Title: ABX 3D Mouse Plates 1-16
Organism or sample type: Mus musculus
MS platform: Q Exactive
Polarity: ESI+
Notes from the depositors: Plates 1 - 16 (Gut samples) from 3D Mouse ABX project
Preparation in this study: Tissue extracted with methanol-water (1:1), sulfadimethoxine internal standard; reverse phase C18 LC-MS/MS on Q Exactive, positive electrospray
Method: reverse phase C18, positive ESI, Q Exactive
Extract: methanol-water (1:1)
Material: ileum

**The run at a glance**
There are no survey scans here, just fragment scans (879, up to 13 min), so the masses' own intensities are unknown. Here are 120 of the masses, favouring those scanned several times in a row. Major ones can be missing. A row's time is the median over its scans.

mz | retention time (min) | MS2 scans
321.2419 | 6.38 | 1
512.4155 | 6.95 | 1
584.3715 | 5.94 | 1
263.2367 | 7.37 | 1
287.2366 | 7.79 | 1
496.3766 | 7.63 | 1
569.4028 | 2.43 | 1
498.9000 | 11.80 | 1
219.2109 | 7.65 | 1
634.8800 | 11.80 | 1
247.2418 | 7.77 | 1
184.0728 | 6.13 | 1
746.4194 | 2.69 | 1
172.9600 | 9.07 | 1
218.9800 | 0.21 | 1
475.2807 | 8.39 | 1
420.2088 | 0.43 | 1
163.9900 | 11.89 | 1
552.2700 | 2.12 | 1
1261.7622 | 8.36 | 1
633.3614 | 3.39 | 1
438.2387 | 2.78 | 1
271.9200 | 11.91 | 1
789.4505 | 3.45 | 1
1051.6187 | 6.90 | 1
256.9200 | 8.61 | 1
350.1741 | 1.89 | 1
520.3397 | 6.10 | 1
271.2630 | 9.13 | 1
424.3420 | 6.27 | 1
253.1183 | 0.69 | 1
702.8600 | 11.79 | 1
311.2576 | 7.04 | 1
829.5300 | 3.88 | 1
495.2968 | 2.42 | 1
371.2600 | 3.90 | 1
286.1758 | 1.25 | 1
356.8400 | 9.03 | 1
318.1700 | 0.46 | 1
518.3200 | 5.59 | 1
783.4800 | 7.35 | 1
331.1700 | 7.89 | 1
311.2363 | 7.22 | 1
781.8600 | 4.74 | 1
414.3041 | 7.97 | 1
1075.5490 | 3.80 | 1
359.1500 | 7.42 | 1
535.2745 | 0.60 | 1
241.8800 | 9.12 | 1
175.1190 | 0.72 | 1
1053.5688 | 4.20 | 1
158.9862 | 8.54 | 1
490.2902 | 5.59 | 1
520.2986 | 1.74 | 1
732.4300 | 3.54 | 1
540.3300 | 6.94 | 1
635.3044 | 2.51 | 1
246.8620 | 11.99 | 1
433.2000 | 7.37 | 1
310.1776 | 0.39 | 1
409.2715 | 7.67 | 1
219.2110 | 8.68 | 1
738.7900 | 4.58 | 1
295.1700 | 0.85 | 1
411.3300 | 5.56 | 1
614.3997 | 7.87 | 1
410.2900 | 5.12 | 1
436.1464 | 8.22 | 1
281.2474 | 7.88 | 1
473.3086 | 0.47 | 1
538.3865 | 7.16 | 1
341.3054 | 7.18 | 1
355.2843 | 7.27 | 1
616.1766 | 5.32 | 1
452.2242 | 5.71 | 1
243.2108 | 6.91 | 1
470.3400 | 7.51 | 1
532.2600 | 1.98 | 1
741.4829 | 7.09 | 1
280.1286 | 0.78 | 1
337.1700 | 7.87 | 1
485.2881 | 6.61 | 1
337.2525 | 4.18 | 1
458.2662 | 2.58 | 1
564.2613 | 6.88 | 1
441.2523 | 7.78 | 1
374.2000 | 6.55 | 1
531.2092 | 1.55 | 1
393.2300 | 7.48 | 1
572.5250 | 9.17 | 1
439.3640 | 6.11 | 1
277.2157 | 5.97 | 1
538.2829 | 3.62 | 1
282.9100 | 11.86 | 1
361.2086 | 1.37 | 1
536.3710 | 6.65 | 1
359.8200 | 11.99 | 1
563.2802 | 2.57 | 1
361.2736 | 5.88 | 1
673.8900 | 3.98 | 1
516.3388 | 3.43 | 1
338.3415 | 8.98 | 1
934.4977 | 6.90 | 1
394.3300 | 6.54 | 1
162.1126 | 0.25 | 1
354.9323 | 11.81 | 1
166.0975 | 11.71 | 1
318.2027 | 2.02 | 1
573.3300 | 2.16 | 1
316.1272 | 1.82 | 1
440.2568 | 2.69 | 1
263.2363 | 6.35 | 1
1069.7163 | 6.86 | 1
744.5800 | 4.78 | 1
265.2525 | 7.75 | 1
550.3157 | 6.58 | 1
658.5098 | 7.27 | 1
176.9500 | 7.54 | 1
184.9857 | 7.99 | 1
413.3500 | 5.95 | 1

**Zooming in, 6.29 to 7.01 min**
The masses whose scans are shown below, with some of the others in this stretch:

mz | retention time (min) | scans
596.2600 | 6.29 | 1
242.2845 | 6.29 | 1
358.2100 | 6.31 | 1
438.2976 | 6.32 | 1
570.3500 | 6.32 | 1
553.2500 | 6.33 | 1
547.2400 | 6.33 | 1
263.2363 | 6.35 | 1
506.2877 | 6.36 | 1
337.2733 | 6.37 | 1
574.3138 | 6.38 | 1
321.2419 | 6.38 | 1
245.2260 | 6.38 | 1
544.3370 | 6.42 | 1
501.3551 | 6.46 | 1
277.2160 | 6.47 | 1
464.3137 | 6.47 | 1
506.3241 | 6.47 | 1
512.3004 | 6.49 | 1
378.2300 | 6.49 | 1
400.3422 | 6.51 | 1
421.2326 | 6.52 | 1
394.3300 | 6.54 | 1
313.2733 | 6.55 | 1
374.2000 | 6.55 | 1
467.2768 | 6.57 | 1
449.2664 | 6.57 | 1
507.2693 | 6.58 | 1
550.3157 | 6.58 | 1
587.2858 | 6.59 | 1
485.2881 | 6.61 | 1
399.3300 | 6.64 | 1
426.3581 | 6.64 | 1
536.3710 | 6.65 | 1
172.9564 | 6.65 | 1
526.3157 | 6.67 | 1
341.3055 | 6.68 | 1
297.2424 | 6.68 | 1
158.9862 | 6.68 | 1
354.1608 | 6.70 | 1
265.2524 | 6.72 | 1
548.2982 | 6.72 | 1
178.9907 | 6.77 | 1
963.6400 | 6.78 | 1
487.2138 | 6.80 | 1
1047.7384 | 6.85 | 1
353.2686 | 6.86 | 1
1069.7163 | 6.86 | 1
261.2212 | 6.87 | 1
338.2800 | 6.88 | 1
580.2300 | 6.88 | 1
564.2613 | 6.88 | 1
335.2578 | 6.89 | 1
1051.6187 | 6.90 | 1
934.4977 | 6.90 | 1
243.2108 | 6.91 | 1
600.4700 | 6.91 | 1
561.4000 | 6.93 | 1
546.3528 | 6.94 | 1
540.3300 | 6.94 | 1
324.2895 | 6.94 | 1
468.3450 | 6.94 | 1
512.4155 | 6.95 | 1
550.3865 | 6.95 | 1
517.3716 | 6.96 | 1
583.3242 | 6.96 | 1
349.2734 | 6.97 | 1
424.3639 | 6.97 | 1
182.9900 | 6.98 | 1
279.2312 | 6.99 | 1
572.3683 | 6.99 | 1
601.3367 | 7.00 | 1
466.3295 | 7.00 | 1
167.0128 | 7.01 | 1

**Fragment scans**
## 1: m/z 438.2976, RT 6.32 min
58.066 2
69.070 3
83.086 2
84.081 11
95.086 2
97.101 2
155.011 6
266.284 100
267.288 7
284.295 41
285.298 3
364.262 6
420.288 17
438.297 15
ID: [M+H]+ of LPE O-16:1, C21H44NO6P; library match, given at the level the spectrum supports.
Annotated peaks: 438.297: C21H45NO6P+ (precursor) | 420.288: C21H43NO5P+ | 364.262: C18H39NO4P+ | 284.295: C18H38NO+ | 266.284: C18H36N+ | 155.011: C3H8O5P+ | 97.101: C7H13+ | 95.086: C7H11+ | 84.081: C5H10N+ | 83.086: C6H11+

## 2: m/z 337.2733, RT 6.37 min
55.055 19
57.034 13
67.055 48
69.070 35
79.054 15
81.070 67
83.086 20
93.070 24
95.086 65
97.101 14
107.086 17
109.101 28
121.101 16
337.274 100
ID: Ion formula C21H37O3+; adduct and structure open.
Annotated peaks: 337.274: C21H37O3+ (precursor) | 121.101: C9H13+ | 109.101: C8H13+ | 107.086: C8H11+ | 97.101: C7H13+ | 95.086: C7H11+ | 93.070: C7H9+ | 83.086: C6H11+ | 81.070: C6H9+ | 79.054: C6H7+ | 69.070: C5H9+ | 67.055: C5H7+ | 57.034: C3H5O+ | 55.055: C4H7+

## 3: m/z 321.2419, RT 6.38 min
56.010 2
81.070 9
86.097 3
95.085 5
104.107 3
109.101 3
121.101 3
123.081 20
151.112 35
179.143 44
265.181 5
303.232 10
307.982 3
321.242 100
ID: Ion formula C20H33O3+; adduct and structure open.
Annotated peaks: 321.242: C20H33O3+ (precursor) | 303.232: C20H31O2+ | 265.181: C16H25O3+ | 179.143: C12H19O+ | 151.112: C10H15O+ | 123.081: C8H11O+ | 121.101: C9H13+ | 109.101: C8H13+ | 95.085: C7H11+ | 81.070: C6H9+

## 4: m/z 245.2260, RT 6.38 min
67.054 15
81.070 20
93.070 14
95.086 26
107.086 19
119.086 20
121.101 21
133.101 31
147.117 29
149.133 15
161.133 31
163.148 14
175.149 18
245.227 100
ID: Ion formula C18H29+; adduct and structure open.
Annotated peaks: 245.227: C18H29+ (precursor) | 175.149: C13H19+ | 163.148: C12H19+ | 161.133: C12H17+ | 149.133: C11H17+ | 147.117: C11H15+ | 133.101: C10H13+ | 121.101: C9H13+ | 119.086: C9H11+ | 107.086: C8H11+ | 95.086: C7H11+ | 93.070: C7H9+ | 81.070: C6H9+ | 67.054: C5H7+

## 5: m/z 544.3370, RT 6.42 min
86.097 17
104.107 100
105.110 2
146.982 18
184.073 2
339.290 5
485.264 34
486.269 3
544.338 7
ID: LPC 18:1, C26H52NO7P, [M+Na]+ (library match).
Annotated peaks: 544.338: C26H52NNaO7P+ (precursor) | 485.264: C23H43NaO7P+ | 339.290: C21H39O3+ | 146.982: C2H5NaO4P+ | 104.107: C5H14NO+ | 86.097: C5H12N+

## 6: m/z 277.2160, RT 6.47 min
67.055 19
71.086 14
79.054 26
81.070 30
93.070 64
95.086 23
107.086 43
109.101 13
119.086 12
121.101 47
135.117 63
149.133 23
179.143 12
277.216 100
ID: Ion formula C18H29O2+; adduct and structure open.
Annotated peaks: 277.216: C18H29O2+ (precursor) | 179.143: C12H19O+ | 149.133: C11H17+ | 135.117: C10H15+ | 121.101: C9H13+ | 119.086: C9H11+ | 109.101: C8H13+ | 107.086: C8H11+ | 95.086: C7H11+ | 93.070: C7H9+ | 81.070: C6H9+ | 79.054: C6H7+ | 71.086: C5H11+ | 67.055: C5H7+

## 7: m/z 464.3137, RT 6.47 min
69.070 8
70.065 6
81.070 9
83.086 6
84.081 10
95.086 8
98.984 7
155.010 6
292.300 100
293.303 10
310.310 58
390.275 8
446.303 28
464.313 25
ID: Likely formula C23H46NO6P ([M+H]+, ion C23H47NO6P+). Class: Glycerophospholipids.
Annotated peaks: 464.313: C23H47NO6P+ (precursor) | 446.303: C23H45NO5P+ | 310.310: C20H40NO+ | 292.300: C20H38N+ | 155.010: C3H8O5P+ | 98.984: H4O4P+ | 95.086: C7H11+ | 84.081: C5H10N+ | 83.086: C6H11+ | 81.070: C6H9+ | 70.065: C4H8N+ | 69.070: C5H9+
Chance of each structure for C23H46NO6P [M+H]+: CCCCCC=CCC=CCCCCCCCCNCCOP(=O)(O)OCC(O)CO (in silico): 13% | something else: 87%

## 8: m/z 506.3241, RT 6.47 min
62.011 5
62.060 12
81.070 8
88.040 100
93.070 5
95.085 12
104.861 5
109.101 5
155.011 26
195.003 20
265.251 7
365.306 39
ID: Lipid: LPE 20:2 (C25H48NO7P, [M+H]+).
Annotated peaks: 365.306: C23H41O3+ | 155.011: C3H8O5P+ | 109.101: C8H13+ | 95.085: C7H11+ | 93.070: C7H9+ | 88.040: C3H6NO2+ | 81.070: C6H9+ | 62.060: C2H8NO+

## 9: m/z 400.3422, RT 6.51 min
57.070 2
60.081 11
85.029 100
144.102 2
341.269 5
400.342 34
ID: Ion formula C23H46NO4+; adduct and structure open.
Annotated peaks: 400.342: C23H46NO4+ (precursor) | 341.269: C20H37O4+ | 85.029: C4H5O2+ | 60.081: C3H10N+

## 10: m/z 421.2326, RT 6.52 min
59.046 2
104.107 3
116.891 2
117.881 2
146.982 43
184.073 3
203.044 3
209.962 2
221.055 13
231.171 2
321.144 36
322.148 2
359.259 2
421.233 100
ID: Likely formula C18H39O7P ([M+Na]+, ion C18H39NaO7P+).
Annotated peaks: 421.233: C18H39NaO7P+ (precursor) | 321.144: C12H27NaO6P+ | 221.055: C6H15NaO5P+ | 203.044: C6H13NaO4P+ | 146.982: C2H5NaO4P+
Chance of each structure for C18H39O7P [M+Na]+: Tri(butoxyethyl)phosphate, CCCCOCCOP(=O)(OCCOCCCC)OCCOCCCC: 17% | something else: 83%

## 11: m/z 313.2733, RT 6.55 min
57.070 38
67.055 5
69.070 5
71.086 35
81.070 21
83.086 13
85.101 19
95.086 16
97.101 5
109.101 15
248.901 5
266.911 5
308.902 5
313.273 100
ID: Ion formula C19H37O3+; adduct and structure open. Class: Glycerolipids.
Annotated peaks: 313.273: C19H37O3+ (precursor) | 109.101: C8H13+ | 97.101: C7H13+ | 95.086: C7H11+ | 85.101: C6H13+ | 83.086: C6H11+ | 81.070: C6H9+ | 71.086: C5H11+ | 69.070: C5H9+ | 67.055: C5H7+ | 57.070: C4H9+

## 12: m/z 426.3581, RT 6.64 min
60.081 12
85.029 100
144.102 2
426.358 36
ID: Ion formula C25H48NO4+; adduct and structure open. Class: Fatty Acyls.
Annotated peaks: 426.358: C25H48NO4+ (precursor) | 85.029: C4H5O2+ | 60.081: C3H10N+

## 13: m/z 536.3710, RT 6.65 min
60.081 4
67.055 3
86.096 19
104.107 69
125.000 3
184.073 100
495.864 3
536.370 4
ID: lysophosphatidylcholine; LPC 19:1; C27H54NO7P; [M+H]+.
Annotated peaks: 536.370: C27H55NO7P+ (precursor) | 184.073: C5H15NO4P+ | 104.107: C5H14NO+ | 86.096: C5H12N+ | 60.081: C3H10N+

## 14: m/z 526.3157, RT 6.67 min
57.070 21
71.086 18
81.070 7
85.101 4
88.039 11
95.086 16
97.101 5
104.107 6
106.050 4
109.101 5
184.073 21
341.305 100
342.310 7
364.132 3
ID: Probably LPS 18:0, C24H48NO9P, as [M+H]+.
Annotated peaks: 341.305: C21H41O3+ | 184.073: C5H15NO4P+ | 109.101: C8H13+ | 106.050: C3H8NO3+ | 104.107: C5H14NO+ | 97.101: C7H13+ | 95.086: C7H11+ | 88.039: C3H6NO2+ | 85.101: C6H13+ | 81.070: C6H9+ | 71.086: C5H11+ | 57.070: C4H9+

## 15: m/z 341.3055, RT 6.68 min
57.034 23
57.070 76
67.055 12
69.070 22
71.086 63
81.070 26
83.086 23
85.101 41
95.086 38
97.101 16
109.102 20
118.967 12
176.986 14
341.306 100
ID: Ion formula C21H41O3+; adduct and structure open. Possibly formed in the source.
Annotated peaks: 341.306: C21H41O3+ (precursor) | 109.102: C8H13+ | 97.101: C7H13+ | 95.086: C7H11+ | 85.101: C6H13+ | 83.086: C6H11+ | 81.070: C6H9+ | 71.086: C5H11+ | 69.070: C5H9+ | 67.055: C5H7+ | 57.070: C4H9+ | 57.034: C3H5O+

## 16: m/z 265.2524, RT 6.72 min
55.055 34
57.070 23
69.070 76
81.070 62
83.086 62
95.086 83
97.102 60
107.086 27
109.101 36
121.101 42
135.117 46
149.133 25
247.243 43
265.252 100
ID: [M+H-H2O]+ of FA 18:1, C18H34O2; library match, given at the level the spectrum supports.
Annotated peaks: 265.252: C18H33O+ (precursor) | 247.243: C18H31+ | 149.133: C11H17+ | 135.117: C10H15+ | 121.101: C9H13+ | 109.101: C8H13+ | 107.086: C8H11+ | 97.102: C7H13+ | 95.086: C7H11+ | 83.086: C6H11+ | 81.070: C6H9+ | 69.070: C5H9+ | 57.070: C4H9+ | 55.055: C4H7+

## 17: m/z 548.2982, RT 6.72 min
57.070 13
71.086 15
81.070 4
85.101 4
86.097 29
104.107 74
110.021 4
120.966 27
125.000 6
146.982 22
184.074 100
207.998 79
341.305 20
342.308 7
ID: Elutes with scan 14, and the two masses fit one molecule, C24H48NO9P, as [M+H]+ there and [M+Na]+ here. So this ion is probably C24H48NNaO9P+.
Annotated peaks: 341.305: C21H41O3+ | 207.998: C3H8NNaO6P+ | 146.982: C2H5NaO4P+ | 110.021: C3H5NNaO2+ | 104.107: C5H14NO+ | 86.097: C5H12N+ | 85.101: C6H13+ | 81.070: C6H9+ | 71.086: C5H11+ | 57.070: C4H9+

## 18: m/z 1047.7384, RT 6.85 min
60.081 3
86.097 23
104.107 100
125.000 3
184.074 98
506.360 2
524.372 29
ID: Ion formula C52H109N2O14P2+; adduct and structure open. Class: Glycerophospholipids.
Annotated peaks: 184.074: C5H15NO4P+ | 104.107: C5H14NO+ | 86.097: C5H12N+

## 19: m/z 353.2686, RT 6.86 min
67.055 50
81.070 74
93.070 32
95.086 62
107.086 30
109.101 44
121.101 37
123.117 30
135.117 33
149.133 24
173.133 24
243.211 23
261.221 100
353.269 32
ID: A weak lead: MG 18:3, C21H36O4, [M+H]+.
Annotated peaks: 353.269: C21H37O4+ (precursor) | 261.221: C18H29O+ | 243.211: C18H27+ | 173.133: C13H17+ | 149.133: C11H17+ | 135.117: C10H15+ | 123.117: C9H15+ | 121.101: C9H13+ | 109.101: C8H13+ | 107.086: C8H11+ | 95.086: C7H11+ | 93.070: C7H9+ | 81.070: C6H9+ | 67.055: C5H7+

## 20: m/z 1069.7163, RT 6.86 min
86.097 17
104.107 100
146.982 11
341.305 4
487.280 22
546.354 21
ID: Ion formula C52H108N2NaO14P2+; adduct and structure open.
Annotated peaks: 146.982: C2H5NaO4P+ | 104.107: C5H14NO+ | 86.097: C5H12N+

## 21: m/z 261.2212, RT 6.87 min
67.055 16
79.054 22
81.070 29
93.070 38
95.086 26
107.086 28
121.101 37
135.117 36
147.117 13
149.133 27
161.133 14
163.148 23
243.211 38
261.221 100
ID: Ion formula C18H29O+; adduct and structure open.
Annotated peaks: 261.221: C18H29O+ (precursor) | 243.211: C18H27+ | 163.148: C12H19+ | 161.133: C12H17+ | 149.133: C11H17+ | 147.117: C11H15+ | 135.117: C10H15+ | 121.101: C9H13+ | 107.086: C8H11+ | 95.086: C7H11+ | 93.070: C7H9+ | 81.070: C6H9+ | 79.054: C6H7+ | 67.055: C5H7+

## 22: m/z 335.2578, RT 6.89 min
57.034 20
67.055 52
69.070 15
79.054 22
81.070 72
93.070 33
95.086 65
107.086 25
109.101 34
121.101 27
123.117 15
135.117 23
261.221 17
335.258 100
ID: Comes out with scan 19, and the two masses fit one molecule, C21H36O4, as [M+H]+ there and [M+H-H2O]+ here. So this ion is probably C21H35O3+.
Annotated peaks: 335.258: C21H35O3+ (precursor) | 261.221: C18H29O+ | 135.117: C10H15+ | 123.117: C9H15+ | 121.101: C9H13+ | 109.101: C8H13+ | 107.086: C8H11+ | 95.086: C7H11+ | 93.070: C7H9+ | 81.070: C6H9+ | 79.054: C6H7+ | 69.070: C5H9+ | 67.055: C5H7+ | 57.034: C3H5O+

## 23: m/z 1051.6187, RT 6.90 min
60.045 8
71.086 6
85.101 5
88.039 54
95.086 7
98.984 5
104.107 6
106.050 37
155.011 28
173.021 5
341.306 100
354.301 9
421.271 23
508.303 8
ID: Ion formula C48H97N2O18P2+; adduct and structure open.
Annotated peaks: 508.303: C24H47NO8P+ | 354.301: C21H40NO3+ | 341.306: C21H41O3+ | 173.021: C3H10O6P+ | 155.011: C3H8O5P+ | 106.050: C3H8NO3+ | 104.107: C5H14NO+ | 98.984: H4O4P+ | 95.086: C7H11+ | 88.039: C3H6NO2+ | 85.101: C6H13+ | 71.086: C5H11+ | 60.045: C2H6NO+

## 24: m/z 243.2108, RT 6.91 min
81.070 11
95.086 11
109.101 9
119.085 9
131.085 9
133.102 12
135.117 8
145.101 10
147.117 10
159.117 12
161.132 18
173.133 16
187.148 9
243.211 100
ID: Ion formula probably C18H27+.
Annotated peaks: 243.211: C18H27+ (precursor) | 187.148: C14H19+ | 173.133: C13H17+ | 161.132: C12H17+ | 159.117: C12H15+ | 147.117: C11H15+ | 145.101: C11H13+ | 135.117: C10H15+ | 133.102: C10H13+ | 131.085: C10H11+ | 119.085: C9H11+ | 109.101: C8H13+ | 95.086: C7H11+ | 81.070: C6H9+

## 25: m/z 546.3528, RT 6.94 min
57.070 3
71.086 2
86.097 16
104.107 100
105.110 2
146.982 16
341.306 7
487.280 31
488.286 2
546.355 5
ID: Likely formula C26H54NO7P ([M+Na]+, ion C26H54NNaO7P+).
Annotated peaks: 546.355: C26H54NNaO7P+ (precursor) | 487.280: C23H45NaO7P+ | 341.306: C21H41O3+ | 146.982: C2H5NaO4P+ | 104.107: C5H14NO+ | 86.097: C5H12N+

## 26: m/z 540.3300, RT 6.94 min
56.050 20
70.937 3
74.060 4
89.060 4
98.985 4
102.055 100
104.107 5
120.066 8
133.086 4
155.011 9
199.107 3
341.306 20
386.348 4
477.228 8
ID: Likely formula C25H50NO9P ([M+H]+, ion C25H51NO9P+).
Annotated peaks: 341.306: C21H41O3+ | 155.011: C3H8O5P+ | 120.066: C4H10NO3+ | 104.107: C5H14NO+ | 102.055: C4H8NO2+ | 74.060: C3H8NO+ | 56.050: C3H6N+
Chance of each structure for C25H50NO9P [M+H]+: CCCCCCCCCCCCCCCCCC(=O)OCC(O)COP(=O)(O)OC(C)C(N)C(=O)O: 28% | CCCCCCCCCCCCCCCCCC(=O)OCC(O)COP(=O)(O)OCC(NC)C(=O)O: 9% | CCCCCCCCCCCCCCCCCC(=O)OCC(O)COP(=O)(O)OCC(N)C(=O)OC: 3% | something else: 60%

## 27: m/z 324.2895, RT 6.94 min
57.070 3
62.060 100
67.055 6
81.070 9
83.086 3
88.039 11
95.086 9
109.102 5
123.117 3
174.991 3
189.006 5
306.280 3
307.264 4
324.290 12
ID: A weak lead: NAE 18:2, C20H37NO2, [M+H]+.
Annotated peaks: 324.290: C20H38NO2+ (precursor) | 109.102: C8H13+ | 95.086: C7H11+ | 88.039: C3H6NO2+ | 81.070: C6H9+ | 67.055: C5H7+ | 62.060: C2H8NO+

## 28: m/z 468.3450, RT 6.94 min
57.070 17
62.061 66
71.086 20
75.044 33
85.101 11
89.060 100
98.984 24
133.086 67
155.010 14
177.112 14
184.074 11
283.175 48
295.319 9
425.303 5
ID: A weak lead: LPE O-18:0, C23H50NO6P, [M+H]+.
Annotated peaks: 425.303: C21H46O6P+ | 184.074: C5H15NO4P+ | 155.010: C3H8O5P+ | 98.984: H4O4P+ | 85.101: C6H13+ | 75.044: C3H7O2+ | 71.086: C5H11+ | 62.061: C2H8NO+ | 57.070: C4H9+

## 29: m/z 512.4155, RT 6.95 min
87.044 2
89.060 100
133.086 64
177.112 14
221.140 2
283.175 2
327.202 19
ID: Likely formula C26H54O8 ([M+NH4]+, ion C26H58NO8+).
Annotated peaks: 327.202: C14H31O8+ | 177.112: C8H17O4+ | 133.086: C6H13O3+ | 89.060: C4H9O2+

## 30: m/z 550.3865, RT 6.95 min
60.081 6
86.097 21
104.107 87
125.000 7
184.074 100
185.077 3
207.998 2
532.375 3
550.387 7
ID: LPC 20:1, C28H56NO7P, [M+H]+; lysophosphatidylcholine by its class-specific fragments.
Annotated peaks: 550.387: C28H57NO7P+ (precursor) | 184.074: C5H15NO4P+ | 125.000: C2H6O4P+ | 104.107: C5H14NO+ | 86.097: C5H12N+ | 60.081: C3H10N+

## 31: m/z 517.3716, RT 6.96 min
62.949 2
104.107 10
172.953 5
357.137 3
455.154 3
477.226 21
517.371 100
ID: Elutes with scan 29, and together they fit one molecule, C26H54O8, as [M+NH4]+ there and [M+Na]+ here. The ion is then C26H54NaO8+.

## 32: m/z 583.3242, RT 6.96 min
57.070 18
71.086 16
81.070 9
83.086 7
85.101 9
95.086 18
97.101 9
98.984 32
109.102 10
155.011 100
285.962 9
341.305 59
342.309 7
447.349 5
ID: Probably LPI 18:0, C27H53O12P, as [M+H-H2O]+.
Annotated peaks: 341.305: C21H41O3+ | 155.011: C3H8O5P+ | 109.102: C8H13+ | 98.984: H4O4P+ | 97.101: C7H13+ | 95.086: C7H11+ | 85.101: C6H13+ | 83.086: C6H11+ | 81.070: C6H9+ | 71.086: C5H11+ | 57.070: C4H9+

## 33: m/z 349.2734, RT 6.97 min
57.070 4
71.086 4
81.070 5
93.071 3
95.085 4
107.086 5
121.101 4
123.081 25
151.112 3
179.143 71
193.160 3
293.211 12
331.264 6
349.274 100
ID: Ion formula C22H37O3+; adduct and structure open.
Annotated peaks: 349.274: C22H37O3+ (precursor) | 331.264: C22H35O2+ | 293.211: C18H29O3+ | 193.160: C13H21O+ | 179.143: C12H19O+ | 151.112: C10H15O+ | 123.081: C8H11O+ | 121.101: C9H13+ | 107.086: C8H11+ | 95.085: C7H11+ | 93.071: C7H9+ | 81.070: C6H9+ | 71.086: C5H11+ | 57.070: C4H9+

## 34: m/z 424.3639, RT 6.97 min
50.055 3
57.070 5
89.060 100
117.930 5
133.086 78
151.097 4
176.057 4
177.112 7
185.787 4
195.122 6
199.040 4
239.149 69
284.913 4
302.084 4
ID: Likely Laureth-5, CCCCCCCCCCCCOCCOCCOCCOCCOCCO or a close isomer (C22H46O6, [M+NH4]+).
Annotated peaks: 239.149: C10H23O6+ | 151.097: C6H15O4+ | 57.070: C4H9+
Chance of each structure for C22H46O6 [M+NH4]+: Laureth-5, CCCCCCCCCCCCOCCOCCOCCOCCOCCO: 48% | CCCCCCCCCCC(C)OCCOCCOCCOCCOCCO: 17% | CCCCCCCCCC(CC)OCCOCCOCCOCCOCCO: 9% | CCCCCCCC(CCCC)OCCOCCOCCOCCOCCO: 4% | something else: 22%

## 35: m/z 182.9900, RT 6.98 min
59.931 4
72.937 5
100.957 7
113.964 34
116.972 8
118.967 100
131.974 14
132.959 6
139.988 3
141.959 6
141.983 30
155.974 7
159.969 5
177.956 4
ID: Likely inorganic or metal-containing ion.

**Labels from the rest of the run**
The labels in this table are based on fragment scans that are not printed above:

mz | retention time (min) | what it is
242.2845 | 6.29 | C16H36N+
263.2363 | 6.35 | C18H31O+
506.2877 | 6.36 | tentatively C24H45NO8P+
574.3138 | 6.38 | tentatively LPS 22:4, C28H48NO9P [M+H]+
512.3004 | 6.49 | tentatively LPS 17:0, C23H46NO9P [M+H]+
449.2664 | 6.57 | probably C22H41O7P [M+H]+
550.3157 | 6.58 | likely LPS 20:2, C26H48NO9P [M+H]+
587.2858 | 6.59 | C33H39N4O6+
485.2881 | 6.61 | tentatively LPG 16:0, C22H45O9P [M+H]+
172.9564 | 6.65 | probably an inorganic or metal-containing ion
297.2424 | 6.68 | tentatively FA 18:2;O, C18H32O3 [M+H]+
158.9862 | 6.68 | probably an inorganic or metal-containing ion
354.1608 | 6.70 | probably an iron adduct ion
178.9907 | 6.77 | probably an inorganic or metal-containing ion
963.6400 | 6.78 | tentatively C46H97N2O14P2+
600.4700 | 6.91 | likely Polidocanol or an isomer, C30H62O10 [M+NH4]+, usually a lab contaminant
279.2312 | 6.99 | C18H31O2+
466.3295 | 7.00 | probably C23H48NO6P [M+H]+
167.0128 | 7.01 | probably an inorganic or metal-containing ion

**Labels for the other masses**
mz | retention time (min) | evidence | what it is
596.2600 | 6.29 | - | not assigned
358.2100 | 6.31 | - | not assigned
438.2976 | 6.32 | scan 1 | putatively LPE O-16:1, C21H44NO6P [M+H]+
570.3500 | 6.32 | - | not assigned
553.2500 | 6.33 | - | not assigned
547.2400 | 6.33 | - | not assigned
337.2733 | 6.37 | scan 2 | C21H37O3+
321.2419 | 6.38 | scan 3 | C20H33O3+
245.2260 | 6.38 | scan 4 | C18H29+
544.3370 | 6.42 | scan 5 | putatively LPC 18:1, C26H52NO7P [M+Na]+
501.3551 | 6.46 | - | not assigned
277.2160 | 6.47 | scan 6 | C18H29O2+
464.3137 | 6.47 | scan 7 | probably C23H46NO6P [M+H]+
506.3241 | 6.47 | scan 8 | LPE 20:2, C25H48NO7P [M+H]+
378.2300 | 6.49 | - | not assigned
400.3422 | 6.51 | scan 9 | C23H46NO4+
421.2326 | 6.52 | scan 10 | probably C18H39O7P [M+Na]+
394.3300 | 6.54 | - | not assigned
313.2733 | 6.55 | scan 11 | C19H37O3+
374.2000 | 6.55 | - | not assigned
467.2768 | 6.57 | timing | probably [M+H-H2O]+ of the molecule that gives 485.2881 (tentatively LPG 16:0)
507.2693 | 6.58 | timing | probably [M+Na]+ of the molecule that gives 485.2881 (tentatively LPG 16:0)
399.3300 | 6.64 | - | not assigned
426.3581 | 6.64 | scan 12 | C25H48NO4+
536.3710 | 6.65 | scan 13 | LPC 19:1, C27H54NO7P [M+H]+
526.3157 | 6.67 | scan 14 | likely LPS 18:0, C24H48NO9P [M+H]+
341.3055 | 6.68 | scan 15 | C21H41O3+
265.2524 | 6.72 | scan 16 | putatively FA 18:1, C18H34O2 [M+H-H2O]+
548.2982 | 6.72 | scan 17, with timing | probably [M+Na]+ of the molecule that gives 526.3157 (likely LPS 18:0)
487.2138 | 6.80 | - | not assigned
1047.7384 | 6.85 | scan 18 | C52H109N2O14P2+
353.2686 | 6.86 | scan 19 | tentatively MG 18:3, C21H36O4 [M+H]+
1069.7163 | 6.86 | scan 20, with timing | probably [2M+Na]+ of the molecule that gives 546.3528 (C26H54NO7P)
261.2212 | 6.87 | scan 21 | C18H29O+
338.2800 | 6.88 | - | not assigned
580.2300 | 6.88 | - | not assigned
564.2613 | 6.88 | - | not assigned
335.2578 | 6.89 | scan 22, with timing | probably [M+H-H2O]+ of the molecule that gives 353.2686 (tentatively MG 18:3)
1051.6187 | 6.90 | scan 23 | C48H97N2O18P2+
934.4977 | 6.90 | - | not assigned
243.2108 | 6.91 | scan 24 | tentatively C18H27+
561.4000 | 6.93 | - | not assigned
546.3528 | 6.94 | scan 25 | probably C26H54NO7P [M+Na]+
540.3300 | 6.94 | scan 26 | probably C25H50NO9P [M+H]+
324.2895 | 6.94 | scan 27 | tentatively NAE 18:2, C20H37NO2 [M+H]+
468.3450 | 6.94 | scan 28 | tentatively LPE O-18:0, C23H50NO6P [M+H]+
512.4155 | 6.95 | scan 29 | probably C26H54O8 [M+NH4]+
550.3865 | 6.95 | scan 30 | LPC 20:1, C28H56NO7P [M+H]+
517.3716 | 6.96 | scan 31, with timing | probably [M+Na]+ of the molecule that gives 512.4155 (C26H54O8)
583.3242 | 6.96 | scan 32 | likely LPI 18:0, C27H53O12P [M+H-H2O]+
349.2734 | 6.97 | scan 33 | C22H37O3+
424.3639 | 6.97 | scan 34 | likely Laureth-5 or an isomer, C22H46O6 [M+NH4]+, usually a lab contaminant
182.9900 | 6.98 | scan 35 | probably an inorganic or metal-containing ion
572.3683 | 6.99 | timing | probably [M+Na]+ of the molecule that gives 550.3865 (LPC 20:1)
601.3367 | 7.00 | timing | probably [M+H]+ of the molecule that gives 583.3242 (likely LPI 18:0)

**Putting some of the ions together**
- At 6.61 min, 3 masses probably come from one molecule, tentatively LPG 16:0 (C22H45O9P): 485.2881 [M+H]+, 507.2693 [M+Na]+ and 467.2768 [M+H-H2O]+.
- At 6.67 min, 2 masses probably come from one molecule, likely LPS 18:0 (C24H48NO9P): 526.3157 [M+H]+ and 548.2982 [M+Na]+.
- At 6.86 min, 2 masses probably come from one molecule, tentatively MG 18:3 (C21H36O4): 353.2686 [M+H]+ and 335.2578 [M+H-H2O]+.
- At 6.94 min, 2 masses probably come from one molecule, C26H54NO7P: 546.3528 [M+Na]+ and 1069.7163 [2M+Na]+.
- At 6.95 min, 2 masses probably come from one molecule, C26H54O8: 512.4155 [M+NH4]+ and 517.3716 [M+Na]+.
- At 6.95 min, 2 masses probably come from one molecule, LPC 20:1 (C28H56NO7P): 550.3865 [M+H]+ and 572.3683 [M+Na]+.
- At 6.96 min, 2 masses probably come from one molecule, likely LPI 18:0 (C27H53O12P): 583.3242 [M+H-H2O]+ and 601.3367 [M+H]+.